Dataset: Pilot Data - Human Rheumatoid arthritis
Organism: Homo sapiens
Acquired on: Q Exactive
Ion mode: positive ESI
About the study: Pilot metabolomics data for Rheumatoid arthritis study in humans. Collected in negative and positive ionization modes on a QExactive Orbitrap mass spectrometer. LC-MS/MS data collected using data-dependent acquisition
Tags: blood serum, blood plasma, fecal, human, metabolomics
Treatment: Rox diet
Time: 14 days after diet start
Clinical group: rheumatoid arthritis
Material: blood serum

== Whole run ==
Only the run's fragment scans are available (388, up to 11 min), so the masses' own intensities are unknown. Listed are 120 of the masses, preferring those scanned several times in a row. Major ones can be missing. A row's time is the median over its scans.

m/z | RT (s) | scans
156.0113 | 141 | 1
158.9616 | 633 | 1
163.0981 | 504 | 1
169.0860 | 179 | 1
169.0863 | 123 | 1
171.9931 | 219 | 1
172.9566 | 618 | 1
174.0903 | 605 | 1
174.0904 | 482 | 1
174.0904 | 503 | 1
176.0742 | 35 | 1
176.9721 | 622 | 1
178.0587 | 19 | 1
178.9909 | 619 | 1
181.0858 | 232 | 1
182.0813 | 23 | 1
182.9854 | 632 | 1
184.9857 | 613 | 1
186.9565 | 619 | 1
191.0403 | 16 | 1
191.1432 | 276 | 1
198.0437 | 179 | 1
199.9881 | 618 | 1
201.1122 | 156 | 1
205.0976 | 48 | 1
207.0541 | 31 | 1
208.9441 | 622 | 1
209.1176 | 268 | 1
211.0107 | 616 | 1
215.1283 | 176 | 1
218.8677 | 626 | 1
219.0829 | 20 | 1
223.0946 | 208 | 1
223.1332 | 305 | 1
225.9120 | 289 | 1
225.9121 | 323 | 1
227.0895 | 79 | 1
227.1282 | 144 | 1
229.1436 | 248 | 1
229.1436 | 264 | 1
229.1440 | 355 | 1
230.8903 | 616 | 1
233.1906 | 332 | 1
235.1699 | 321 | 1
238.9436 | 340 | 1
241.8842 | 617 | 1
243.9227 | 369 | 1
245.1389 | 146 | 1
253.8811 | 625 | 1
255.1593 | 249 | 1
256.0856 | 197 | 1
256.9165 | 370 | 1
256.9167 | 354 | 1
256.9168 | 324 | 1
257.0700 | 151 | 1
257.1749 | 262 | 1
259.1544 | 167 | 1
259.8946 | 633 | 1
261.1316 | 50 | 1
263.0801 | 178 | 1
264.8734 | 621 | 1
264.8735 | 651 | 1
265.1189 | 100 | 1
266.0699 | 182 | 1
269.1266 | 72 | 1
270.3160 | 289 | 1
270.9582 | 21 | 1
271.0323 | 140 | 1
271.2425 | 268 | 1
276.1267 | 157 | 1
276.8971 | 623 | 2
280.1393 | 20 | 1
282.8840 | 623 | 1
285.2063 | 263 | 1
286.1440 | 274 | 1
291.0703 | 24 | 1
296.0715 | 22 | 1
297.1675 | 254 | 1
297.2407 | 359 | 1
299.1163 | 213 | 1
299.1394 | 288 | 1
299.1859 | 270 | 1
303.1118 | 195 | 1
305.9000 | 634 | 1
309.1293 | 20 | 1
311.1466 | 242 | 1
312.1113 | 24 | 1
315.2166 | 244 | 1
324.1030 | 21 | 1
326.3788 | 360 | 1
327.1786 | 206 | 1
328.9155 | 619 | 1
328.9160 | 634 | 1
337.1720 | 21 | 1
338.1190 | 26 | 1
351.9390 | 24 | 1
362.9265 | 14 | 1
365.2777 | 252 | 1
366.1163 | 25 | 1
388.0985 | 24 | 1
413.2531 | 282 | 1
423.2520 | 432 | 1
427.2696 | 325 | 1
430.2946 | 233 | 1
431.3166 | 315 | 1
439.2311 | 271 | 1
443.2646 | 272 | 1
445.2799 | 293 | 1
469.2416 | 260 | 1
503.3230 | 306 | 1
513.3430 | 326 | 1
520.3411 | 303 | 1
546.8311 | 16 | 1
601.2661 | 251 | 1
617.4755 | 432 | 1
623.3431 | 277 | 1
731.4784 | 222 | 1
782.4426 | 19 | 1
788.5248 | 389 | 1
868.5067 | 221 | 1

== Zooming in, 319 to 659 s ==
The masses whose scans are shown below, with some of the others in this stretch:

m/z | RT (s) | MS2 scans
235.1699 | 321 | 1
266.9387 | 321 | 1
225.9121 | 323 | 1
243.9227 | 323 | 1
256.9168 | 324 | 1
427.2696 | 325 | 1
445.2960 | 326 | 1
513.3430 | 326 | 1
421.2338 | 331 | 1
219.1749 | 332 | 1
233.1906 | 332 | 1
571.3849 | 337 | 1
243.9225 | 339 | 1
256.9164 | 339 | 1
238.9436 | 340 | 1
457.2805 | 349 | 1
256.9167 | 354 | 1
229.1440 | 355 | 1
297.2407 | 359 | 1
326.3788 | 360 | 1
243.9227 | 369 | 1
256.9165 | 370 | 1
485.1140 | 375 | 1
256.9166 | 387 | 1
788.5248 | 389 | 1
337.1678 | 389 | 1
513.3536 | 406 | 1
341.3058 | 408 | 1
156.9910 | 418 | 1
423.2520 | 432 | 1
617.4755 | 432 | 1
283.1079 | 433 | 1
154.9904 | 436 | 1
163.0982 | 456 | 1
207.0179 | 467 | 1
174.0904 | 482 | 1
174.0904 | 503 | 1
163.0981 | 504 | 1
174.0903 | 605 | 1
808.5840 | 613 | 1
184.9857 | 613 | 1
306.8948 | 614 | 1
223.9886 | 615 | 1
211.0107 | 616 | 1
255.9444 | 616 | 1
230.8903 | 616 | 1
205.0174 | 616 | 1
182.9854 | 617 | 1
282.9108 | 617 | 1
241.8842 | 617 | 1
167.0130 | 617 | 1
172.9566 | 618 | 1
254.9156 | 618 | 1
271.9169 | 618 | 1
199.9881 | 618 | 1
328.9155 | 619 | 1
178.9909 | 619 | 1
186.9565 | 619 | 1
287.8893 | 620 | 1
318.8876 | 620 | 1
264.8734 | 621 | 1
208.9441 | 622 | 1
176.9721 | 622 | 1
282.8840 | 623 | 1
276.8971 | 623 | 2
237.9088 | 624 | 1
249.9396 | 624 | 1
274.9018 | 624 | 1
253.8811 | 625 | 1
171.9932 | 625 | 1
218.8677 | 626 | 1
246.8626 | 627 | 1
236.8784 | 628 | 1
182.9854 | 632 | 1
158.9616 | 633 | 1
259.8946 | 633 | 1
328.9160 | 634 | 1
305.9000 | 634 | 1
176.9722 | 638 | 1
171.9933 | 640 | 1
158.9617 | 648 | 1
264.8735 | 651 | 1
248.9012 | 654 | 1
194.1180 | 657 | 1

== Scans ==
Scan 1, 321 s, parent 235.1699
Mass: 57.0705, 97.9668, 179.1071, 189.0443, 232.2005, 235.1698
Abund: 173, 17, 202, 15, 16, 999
Likely formula C15H22O2 ([M+H]+, ion C15H23O2+).
Chance of each structure for C15H22O2 [M+H]+: 3,5-Ditert-butyl-4-hydroxybenzaldehyde, CC(C)(C)c1cc(C=O)cc(C(C)(C)C)c1O (0.44); 3,5-Di-tert-butylsalicylaldehyde, CC(C)(C)c1cc(C=O)c(O)c(C(C)(C)C)c1 (0.10); 6-tert-butyl-2,2-dimethyl-3,4-dihydrochromen-7-ol, CC1(C)CCc2cc(C(C)(C)C)c(O)cc2O1 (0.05); none of these (0.41)
Assigned peaks: 57.0705 C4H9+ (C11H14O2 lost); 179.1071 C11H15O2+ (C4H8 lost); 235.1698 C15H23O2+ (precursor)

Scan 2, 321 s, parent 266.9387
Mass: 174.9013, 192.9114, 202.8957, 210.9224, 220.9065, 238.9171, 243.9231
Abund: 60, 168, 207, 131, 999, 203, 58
Likely inorganic or metal-containing ion.

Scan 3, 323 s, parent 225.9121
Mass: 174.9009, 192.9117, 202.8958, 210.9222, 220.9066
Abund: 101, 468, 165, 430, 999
Likely inorganic or metal-containing ion.

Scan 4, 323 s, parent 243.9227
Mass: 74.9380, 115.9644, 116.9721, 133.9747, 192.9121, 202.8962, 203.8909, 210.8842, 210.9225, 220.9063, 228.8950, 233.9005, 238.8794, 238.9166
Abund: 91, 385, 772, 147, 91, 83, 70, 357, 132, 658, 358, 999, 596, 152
Likely inorganic or metal-containing ion.

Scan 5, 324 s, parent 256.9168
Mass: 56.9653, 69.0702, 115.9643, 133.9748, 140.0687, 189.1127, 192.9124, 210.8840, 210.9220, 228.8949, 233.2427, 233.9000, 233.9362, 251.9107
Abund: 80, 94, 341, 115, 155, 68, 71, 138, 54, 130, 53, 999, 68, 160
Likely inorganic or metal-containing ion.

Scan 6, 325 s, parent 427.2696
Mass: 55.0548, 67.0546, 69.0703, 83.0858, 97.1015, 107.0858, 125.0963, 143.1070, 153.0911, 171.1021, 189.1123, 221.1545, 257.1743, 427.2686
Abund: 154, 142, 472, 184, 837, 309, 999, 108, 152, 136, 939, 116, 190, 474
Tentative composition C23H39O7+.
Assigned peaks: 55.0548 C4H7+; 67.0546 C5H7+; 69.0703 C5H9+; 83.0858 C6H11+; 97.1015 C7H13+; 107.0858 C8H11+; 125.0963 C8H13O+; 143.1070 C8H15O2+; 153.0911 C9H13O2+; 171.1021 C9H15O3+; 189.1123 C9H17O4+; 221.1545 C14H21O2+; 257.1743 C14H25O4+ (C9H14O3 lost); 427.2686 C23H39O7+ (precursor)

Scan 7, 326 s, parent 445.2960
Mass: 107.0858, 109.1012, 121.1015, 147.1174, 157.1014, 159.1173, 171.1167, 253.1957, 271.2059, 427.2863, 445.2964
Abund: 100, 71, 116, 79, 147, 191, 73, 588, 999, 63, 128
Likely formula C27H40O5 ([M+H]+, ion C27H41O5+). Class: Steroids and steroid derivatives.
Assigned peaks: 107.0858 C8H11+; 109.1012 C8H13+; 121.1015 C9H13+; 147.1174 C11H15+; 157.1014 C12H13+; 159.1173 C12H15+; 171.1167 C13H15+; 253.1957 C19H25+ (C8H16O5 lost); 271.2059 C19H27O+ (C8H14O4 lost); 427.2863 C27H39O4+ (H2O lost); 445.2964 C27H41O5+ (precursor)

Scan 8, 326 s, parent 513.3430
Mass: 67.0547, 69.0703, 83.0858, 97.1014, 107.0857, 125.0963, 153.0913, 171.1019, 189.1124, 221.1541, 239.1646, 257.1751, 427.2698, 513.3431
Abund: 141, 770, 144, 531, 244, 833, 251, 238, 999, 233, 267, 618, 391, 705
Tentative composition C28H49O8+.
Assigned peaks: 67.0547 C5H7+; 69.0703 C5H9+; 83.0858 C6H11+; 97.1014 C7H13+; 107.0857 C8H11+; 125.0963 C8H13O+; 153.0913 C9H13O2+; 171.1019 C9H15O3+; 189.1124 C9H17O4+; 221.1541 C14H21O2+; 239.1646 C14H23O3+; 257.1751 C14H25O4+; 427.2698 C23H39O7+ (C5H10O lost); 513.3431 C28H49O8+ (precursor)

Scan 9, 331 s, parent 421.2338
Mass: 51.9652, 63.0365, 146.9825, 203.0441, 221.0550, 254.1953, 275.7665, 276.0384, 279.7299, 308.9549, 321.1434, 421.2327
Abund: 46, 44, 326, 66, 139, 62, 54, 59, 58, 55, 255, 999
Likely formula C18H39O7P ([M+Na]+, ion C18H39NaO7P+). Class: Organic phosphoric acids and derivatives.
Chance of each structure for C18H39O7P [M+Na]+: Tri(butoxyethyl)phosphate, CCCCOCCOP(=O)(OCCOCCCC)OCCOCCCC (0.17); none of these (0.83)
Assigned peaks: 146.9825 C2H5NaO4P+; 203.0441 C6H13NaO4P+; 221.0550 C6H15NaO5P+; 321.1434 C12H27NaO6P+ (C6H12O lost); 421.2327 C18H39NaO7P+ (precursor)

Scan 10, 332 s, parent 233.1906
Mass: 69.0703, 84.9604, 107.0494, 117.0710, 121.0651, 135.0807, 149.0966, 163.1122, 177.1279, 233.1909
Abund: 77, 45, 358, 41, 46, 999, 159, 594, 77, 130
The ion is C16H25O+.
Assigned peaks: 69.0703 C5H9+ (C11H16O lost); 107.0494 C7H7O+ (C9H18 lost); 117.0710 C9H9+ (C7H16O lost); 121.0651 C8H9O+ (C8H16 lost); 135.0807 C9H11O+ (C7H14 lost); 149.0966 C10H13O+ (C6H12 lost); 163.1122 C11H15O+ (C5H10 lost); 177.1279 C12H17O+ (C4H8 lost); 233.1909 C16H25O+ (precursor)

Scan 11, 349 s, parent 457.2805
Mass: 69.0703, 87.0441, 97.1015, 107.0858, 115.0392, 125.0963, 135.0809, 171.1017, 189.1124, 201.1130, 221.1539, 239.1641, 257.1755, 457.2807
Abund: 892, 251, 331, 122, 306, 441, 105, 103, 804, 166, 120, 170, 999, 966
Tentative composition C24H41O8+.
Chance of each structure for C24H40O8 [M+H]+: CC1(C)COC(=O)CCCCCCCC(=O)OCC(C)(C)COC(=O)CCCC(=O)OC1 (in silico) (0.10); none of these (0.90)
Assigned peaks: 69.0703 C5H9+; 87.0441 C4H7O2+; 97.1015 C7H13+; 107.0858 C8H11+; 115.0392 C5H7O3+; 125.0963 C8H13O+; 135.0809 C9H11O+; 171.1017 C9H15O3+; 189.1124 C9H17O4+; 201.1130 C10H17O4+; 221.1539 C14H21O2+; 239.1641 C14H23O3+; 257.1755 C14H25O4+; 457.2807 C24H41O8+ (precursor)

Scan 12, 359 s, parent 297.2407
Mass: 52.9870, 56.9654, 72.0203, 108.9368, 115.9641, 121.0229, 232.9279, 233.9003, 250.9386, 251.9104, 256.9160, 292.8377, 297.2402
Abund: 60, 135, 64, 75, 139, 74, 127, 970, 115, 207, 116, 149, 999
Likely inorganic or metal-containing ion.

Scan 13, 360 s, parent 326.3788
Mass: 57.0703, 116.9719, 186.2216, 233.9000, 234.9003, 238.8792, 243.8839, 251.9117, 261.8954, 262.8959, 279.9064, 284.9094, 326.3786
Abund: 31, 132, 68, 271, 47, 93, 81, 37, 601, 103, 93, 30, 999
Tentative composition C22H48N+. Much of the strong signal is not assigned to this ion.

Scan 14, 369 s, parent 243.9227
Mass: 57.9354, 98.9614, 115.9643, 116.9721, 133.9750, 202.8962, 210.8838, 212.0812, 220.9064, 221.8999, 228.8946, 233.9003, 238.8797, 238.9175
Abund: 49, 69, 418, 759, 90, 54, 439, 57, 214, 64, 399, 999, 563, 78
Likely inorganic or metal-containing ion.

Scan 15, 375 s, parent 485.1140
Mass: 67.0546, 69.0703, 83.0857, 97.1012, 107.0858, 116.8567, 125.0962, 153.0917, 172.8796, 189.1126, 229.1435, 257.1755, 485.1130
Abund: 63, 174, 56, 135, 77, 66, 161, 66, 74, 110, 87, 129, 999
Ion C17H25O16+; neutral C17H24O16, RDBE 6; structure open.
Assigned peaks: 67.0546 C5H7+; 69.0703 C5H9+; 83.0857 C6H11+; 97.1012 C7H13+; 107.0858 C8H11+; 125.0962 C8H13O+; 153.0917 C9H13O2+; 189.1126 C9H17O4+; 229.1435 C12H21O4+; 485.1130 C17H25O16+ (precursor)

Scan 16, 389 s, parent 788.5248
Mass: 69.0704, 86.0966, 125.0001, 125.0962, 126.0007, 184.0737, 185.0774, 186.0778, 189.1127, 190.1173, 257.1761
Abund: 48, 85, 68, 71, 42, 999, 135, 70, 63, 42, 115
Level 4: C45H75NO8P+.
Assigned peaks: 69.0704 C5H9+; 86.0966 C5H12N+; 125.0001 C2H6O4P+; 125.0962 C8H13O+; 184.0737 C5H15NO4P+; 189.1127 C9H17O4+; 257.1761 C14H25O4+

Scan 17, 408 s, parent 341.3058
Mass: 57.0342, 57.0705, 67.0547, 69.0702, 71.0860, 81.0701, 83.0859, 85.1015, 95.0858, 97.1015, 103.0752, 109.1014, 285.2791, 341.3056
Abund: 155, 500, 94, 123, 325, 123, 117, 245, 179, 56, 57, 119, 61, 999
Likely the lipid MG 18:0 (C21H42O4, [M+H-H2O]+).
Assigned peaks: 57.0342 C3H5O+; 57.0705 C4H9+; 67.0547 C5H7+; 69.0702 C5H9+; 71.0860 C5H11+; 81.0701 C6H9+; 83.0859 C6H11+; 85.1015 C6H13+; 95.0858 C7H11+; 97.1015 C7H13+; 103.0752 C5H11O2+; 109.1014 C8H13+; 285.2791 C18H37O2+ (C3H4O lost); 341.3056 C21H41O3+ (precursor)

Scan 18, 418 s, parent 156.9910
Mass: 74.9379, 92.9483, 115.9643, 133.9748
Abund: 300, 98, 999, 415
Likely inorganic or metal-containing ion.

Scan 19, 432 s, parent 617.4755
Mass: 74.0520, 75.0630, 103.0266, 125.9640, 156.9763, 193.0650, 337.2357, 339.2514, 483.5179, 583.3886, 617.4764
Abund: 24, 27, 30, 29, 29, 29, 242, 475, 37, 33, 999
Tentative composition C36H66NaO6+.
Assigned peaks: 337.2357 C18H34NaO4+; 339.2514 C18H36NaO4+; 617.4764 C36H66NaO6+ (precursor)

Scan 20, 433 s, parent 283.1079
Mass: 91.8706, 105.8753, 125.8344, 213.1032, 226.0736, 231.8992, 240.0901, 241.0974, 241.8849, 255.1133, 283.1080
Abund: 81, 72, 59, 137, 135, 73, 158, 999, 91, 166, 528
Tentative composition C16H15N2O3+. This spectrum alone may not be enough to confirm it.
Assigned peaks: 213.1032 C13H13N2O+ (C3H2O2 lost); 226.0736 C13H10N2O2+•; 240.0901 C14H12N2O2+•; 241.0974 C14H13N2O2+ (C2H2O lost); 255.1133 C15H15N2O2+ (CO lost); 283.1080 C16H15N2O3+ (precursor)

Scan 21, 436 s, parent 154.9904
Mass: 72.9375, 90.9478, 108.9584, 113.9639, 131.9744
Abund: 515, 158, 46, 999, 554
Likely inorganic or metal-containing ion.

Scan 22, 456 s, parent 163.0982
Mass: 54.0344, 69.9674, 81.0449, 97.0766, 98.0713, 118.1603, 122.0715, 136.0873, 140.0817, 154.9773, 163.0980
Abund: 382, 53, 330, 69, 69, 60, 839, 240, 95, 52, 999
The ion is C8H11N4+.
Assigned peaks: 54.0344 C3H4N+ (C5H7N3 lost); 81.0449 C4H5N2+ (C4H6N2 lost); 97.0766 C5H9N2+ (C3H2N2 lost); 98.0713 C4H8N3+ (C4H3N lost); 122.0715 C6H8N3+ (C2H3N lost); 136.0873 C7H10N3+ (HCN lost); 163.0980 C8H11N4+ (precursor)

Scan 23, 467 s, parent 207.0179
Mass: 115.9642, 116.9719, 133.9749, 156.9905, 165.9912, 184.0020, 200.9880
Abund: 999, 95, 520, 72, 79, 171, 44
Likely inorganic or metal-containing ion. A better scan would help confirm this.

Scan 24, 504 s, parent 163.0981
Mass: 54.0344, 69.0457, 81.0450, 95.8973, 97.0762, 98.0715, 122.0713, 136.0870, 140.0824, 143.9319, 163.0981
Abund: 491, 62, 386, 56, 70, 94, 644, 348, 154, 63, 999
The ion is C8H11N4+.
Assigned peaks: 54.0344 C3H4N+ (C5H7N3 lost); 69.0457 C3H5N2+ (C5H6N2 lost); 81.0450 C4H5N2+ (C4H6N2 lost); 97.0762 C5H9N2+ (C3H2N2 lost); 98.0715 C4H8N3+ (C4H3N lost); 122.0713 C6H8N3+ (C2H3N lost); 136.0870 C7H10N3+ (HCN lost); 163.0981 C8H11N4+ (precursor)

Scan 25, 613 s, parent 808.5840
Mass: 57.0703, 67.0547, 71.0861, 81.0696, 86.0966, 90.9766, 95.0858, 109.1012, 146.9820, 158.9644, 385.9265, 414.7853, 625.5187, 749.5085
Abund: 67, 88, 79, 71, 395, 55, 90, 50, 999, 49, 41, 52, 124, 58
Likely formula C44H84NO8P ([M+Na]+, ion C44H84NNaO8P+). Class: Glycerophospholipids.
Assigned peaks: 57.0703 C4H9+; 67.0547 C5H7+; 71.0861 C5H11+; 81.0696 C6H9+; 86.0966 C5H12N+; 95.0858 C7H11+; 109.1012 C8H13+; 146.9820 C2H5NaO4P+; 749.5085 C41H75NaO8P+ (C3H9N lost)

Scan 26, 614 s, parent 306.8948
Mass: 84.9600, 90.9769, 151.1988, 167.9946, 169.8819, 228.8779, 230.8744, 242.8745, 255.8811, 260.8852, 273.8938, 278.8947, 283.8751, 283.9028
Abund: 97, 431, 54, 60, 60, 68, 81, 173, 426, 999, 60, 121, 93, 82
Likely inorganic or metal-containing ion.

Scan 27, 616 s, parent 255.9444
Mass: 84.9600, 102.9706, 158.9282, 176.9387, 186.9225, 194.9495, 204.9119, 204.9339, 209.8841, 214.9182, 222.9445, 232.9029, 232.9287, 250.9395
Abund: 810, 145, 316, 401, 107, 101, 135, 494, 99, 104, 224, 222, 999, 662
Likely inorganic or metal-containing ion.

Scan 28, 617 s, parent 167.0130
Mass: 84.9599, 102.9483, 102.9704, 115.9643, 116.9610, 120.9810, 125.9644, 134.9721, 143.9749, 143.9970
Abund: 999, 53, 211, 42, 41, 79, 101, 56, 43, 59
Likely inorganic or metal-containing ion.

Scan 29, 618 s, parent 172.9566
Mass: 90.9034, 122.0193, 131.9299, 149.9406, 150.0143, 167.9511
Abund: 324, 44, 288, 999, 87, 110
Likely inorganic or metal-containing ion.

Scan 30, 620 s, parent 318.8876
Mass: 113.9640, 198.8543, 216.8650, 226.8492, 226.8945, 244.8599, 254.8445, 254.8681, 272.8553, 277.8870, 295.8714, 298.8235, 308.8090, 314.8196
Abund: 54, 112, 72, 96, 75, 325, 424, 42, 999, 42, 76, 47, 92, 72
Likely inorganic or metal-containing ion.

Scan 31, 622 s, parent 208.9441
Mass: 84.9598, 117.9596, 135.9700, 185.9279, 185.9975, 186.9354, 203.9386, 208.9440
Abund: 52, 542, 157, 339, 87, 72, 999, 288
Likely inorganic or metal-containing ion.

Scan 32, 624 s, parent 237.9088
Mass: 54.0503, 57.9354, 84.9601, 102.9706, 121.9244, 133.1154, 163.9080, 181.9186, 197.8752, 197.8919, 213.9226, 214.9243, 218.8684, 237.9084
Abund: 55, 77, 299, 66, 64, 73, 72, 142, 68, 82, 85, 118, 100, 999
Likely inorganic or metal-containing ion.

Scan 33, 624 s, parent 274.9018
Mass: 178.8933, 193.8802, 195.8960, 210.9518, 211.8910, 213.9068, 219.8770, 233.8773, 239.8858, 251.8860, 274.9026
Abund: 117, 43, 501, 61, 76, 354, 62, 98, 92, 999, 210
Likely inorganic or metal-containing ion.

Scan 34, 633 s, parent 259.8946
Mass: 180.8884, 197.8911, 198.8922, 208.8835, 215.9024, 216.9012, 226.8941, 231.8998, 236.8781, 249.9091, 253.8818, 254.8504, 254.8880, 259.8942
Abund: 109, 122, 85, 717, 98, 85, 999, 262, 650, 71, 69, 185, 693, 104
Likely inorganic or metal-containing ion.

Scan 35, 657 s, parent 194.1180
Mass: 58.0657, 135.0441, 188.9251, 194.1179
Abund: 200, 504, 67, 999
Likely formula C11H15NO2 ([M+H]+, ion C11H16NO2+).
Chance of each structure for C11H15NO2 [M+H]+: 1,3-Benzodioxolylbutanamine, CCC(N)Cc1ccc2c(c1)OCO2 (0.33); 3-[[ethyl(methyl)amino]methyl]benzoic acid, CCN(C)Cc1cccc(C(=O)O)c1 (0.07); CNC(C)Cc1cccc(C(=O)O)c1 (in silico) (0.03); none of these (0.57)
Assigned peaks: 58.0657 C3H8N+ (C8H8O2 lost); 135.0441 C8H7O2+ (C3H9N lost); 194.1179 C11H16NO2+ (precursor)

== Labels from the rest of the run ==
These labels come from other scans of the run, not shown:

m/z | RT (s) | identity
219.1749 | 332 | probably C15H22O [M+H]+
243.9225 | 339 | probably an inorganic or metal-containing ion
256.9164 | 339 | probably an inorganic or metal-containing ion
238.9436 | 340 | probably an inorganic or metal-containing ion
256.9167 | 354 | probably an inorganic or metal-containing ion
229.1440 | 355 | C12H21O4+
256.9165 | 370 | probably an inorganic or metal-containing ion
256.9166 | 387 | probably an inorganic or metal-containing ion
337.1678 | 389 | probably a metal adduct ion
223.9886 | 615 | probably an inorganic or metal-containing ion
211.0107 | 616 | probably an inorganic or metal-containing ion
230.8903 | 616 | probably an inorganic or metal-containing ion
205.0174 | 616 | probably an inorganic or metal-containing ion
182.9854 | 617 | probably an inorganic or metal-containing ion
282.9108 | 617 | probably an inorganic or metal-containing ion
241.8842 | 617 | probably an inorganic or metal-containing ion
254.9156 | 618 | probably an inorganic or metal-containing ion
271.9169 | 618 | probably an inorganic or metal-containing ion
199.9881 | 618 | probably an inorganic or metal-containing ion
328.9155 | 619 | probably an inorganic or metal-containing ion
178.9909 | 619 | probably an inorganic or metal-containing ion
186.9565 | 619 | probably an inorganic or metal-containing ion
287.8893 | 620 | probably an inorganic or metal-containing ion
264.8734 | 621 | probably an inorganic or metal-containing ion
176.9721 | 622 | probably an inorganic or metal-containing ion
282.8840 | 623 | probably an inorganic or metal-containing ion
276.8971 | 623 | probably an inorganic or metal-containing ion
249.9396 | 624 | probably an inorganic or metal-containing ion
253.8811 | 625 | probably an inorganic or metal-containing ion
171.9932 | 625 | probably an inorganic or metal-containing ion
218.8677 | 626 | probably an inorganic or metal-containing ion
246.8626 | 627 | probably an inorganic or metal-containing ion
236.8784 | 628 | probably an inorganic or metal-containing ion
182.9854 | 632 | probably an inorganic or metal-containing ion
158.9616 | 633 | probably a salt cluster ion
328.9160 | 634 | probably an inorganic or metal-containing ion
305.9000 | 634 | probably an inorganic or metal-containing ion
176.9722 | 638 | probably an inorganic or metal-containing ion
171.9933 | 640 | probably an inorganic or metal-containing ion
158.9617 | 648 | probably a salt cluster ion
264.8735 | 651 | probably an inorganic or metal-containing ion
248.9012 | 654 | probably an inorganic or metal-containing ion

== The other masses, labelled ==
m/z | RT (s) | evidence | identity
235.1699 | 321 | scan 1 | probably C15H22O2 [M+H]+
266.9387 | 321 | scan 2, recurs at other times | probably an inorganic or metal-containing ion (perhaps background, or a peak's tail)
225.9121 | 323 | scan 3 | probably an inorganic or metal-containing ion
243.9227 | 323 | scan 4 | probably an inorganic or metal-containing ion
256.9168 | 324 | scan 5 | probably an inorganic or metal-containing ion
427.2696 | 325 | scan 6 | tentatively C23H39O7+
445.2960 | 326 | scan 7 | probably C27H40O5 [M+H]+
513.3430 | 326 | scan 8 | tentatively C28H49O8+
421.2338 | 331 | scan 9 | probably C18H39O7P [M+Na]+
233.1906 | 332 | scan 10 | C16H25O+
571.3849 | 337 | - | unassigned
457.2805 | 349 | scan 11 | tentatively C24H41O8+
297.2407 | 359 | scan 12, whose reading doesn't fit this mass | unassigned
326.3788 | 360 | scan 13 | tentatively C22H48N+ (the spectrum may be mixed)
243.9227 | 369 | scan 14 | probably an inorganic or metal-containing ion
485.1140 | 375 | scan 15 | C17H25O16+
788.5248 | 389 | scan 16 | C45H75NO8P+
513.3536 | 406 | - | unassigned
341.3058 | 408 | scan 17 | likely MG 18:0, C21H42O4 [M+H-H2O]+
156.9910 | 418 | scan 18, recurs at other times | probably an inorganic or metal-containing ion (perhaps background, or a peak's tail)
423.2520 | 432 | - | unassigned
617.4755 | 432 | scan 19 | tentatively C36H66NaO6+
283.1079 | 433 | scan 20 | tentatively C16H15N2O3+
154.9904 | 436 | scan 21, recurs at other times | probably an inorganic or metal-containing ion (perhaps background, or a peak's tail)
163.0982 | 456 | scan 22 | C8H11N4+
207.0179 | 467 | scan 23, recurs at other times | probably an inorganic or metal-containing ion (perhaps background, or a peak's tail)
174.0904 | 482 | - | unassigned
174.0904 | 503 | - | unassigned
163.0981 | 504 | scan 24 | C8H11N4+
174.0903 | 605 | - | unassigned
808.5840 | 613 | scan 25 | probably C44H84NO8P [M+Na]+
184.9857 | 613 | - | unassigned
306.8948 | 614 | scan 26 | probably an inorganic or metal-containing ion
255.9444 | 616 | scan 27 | probably an inorganic or metal-containing ion
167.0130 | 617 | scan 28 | probably an inorganic or metal-containing ion
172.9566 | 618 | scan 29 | probably an inorganic or metal-containing ion
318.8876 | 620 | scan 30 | probably an inorganic or metal-containing ion
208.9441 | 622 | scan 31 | probably an inorganic or metal-containing ion
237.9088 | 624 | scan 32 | probably an inorganic or metal-containing ion
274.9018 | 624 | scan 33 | probably an inorganic or metal-containing ion
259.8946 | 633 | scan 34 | probably an inorganic or metal-containing ion
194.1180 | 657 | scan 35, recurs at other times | probably C11H15NO2 [M+H]+ (perhaps background, or a peak's tail)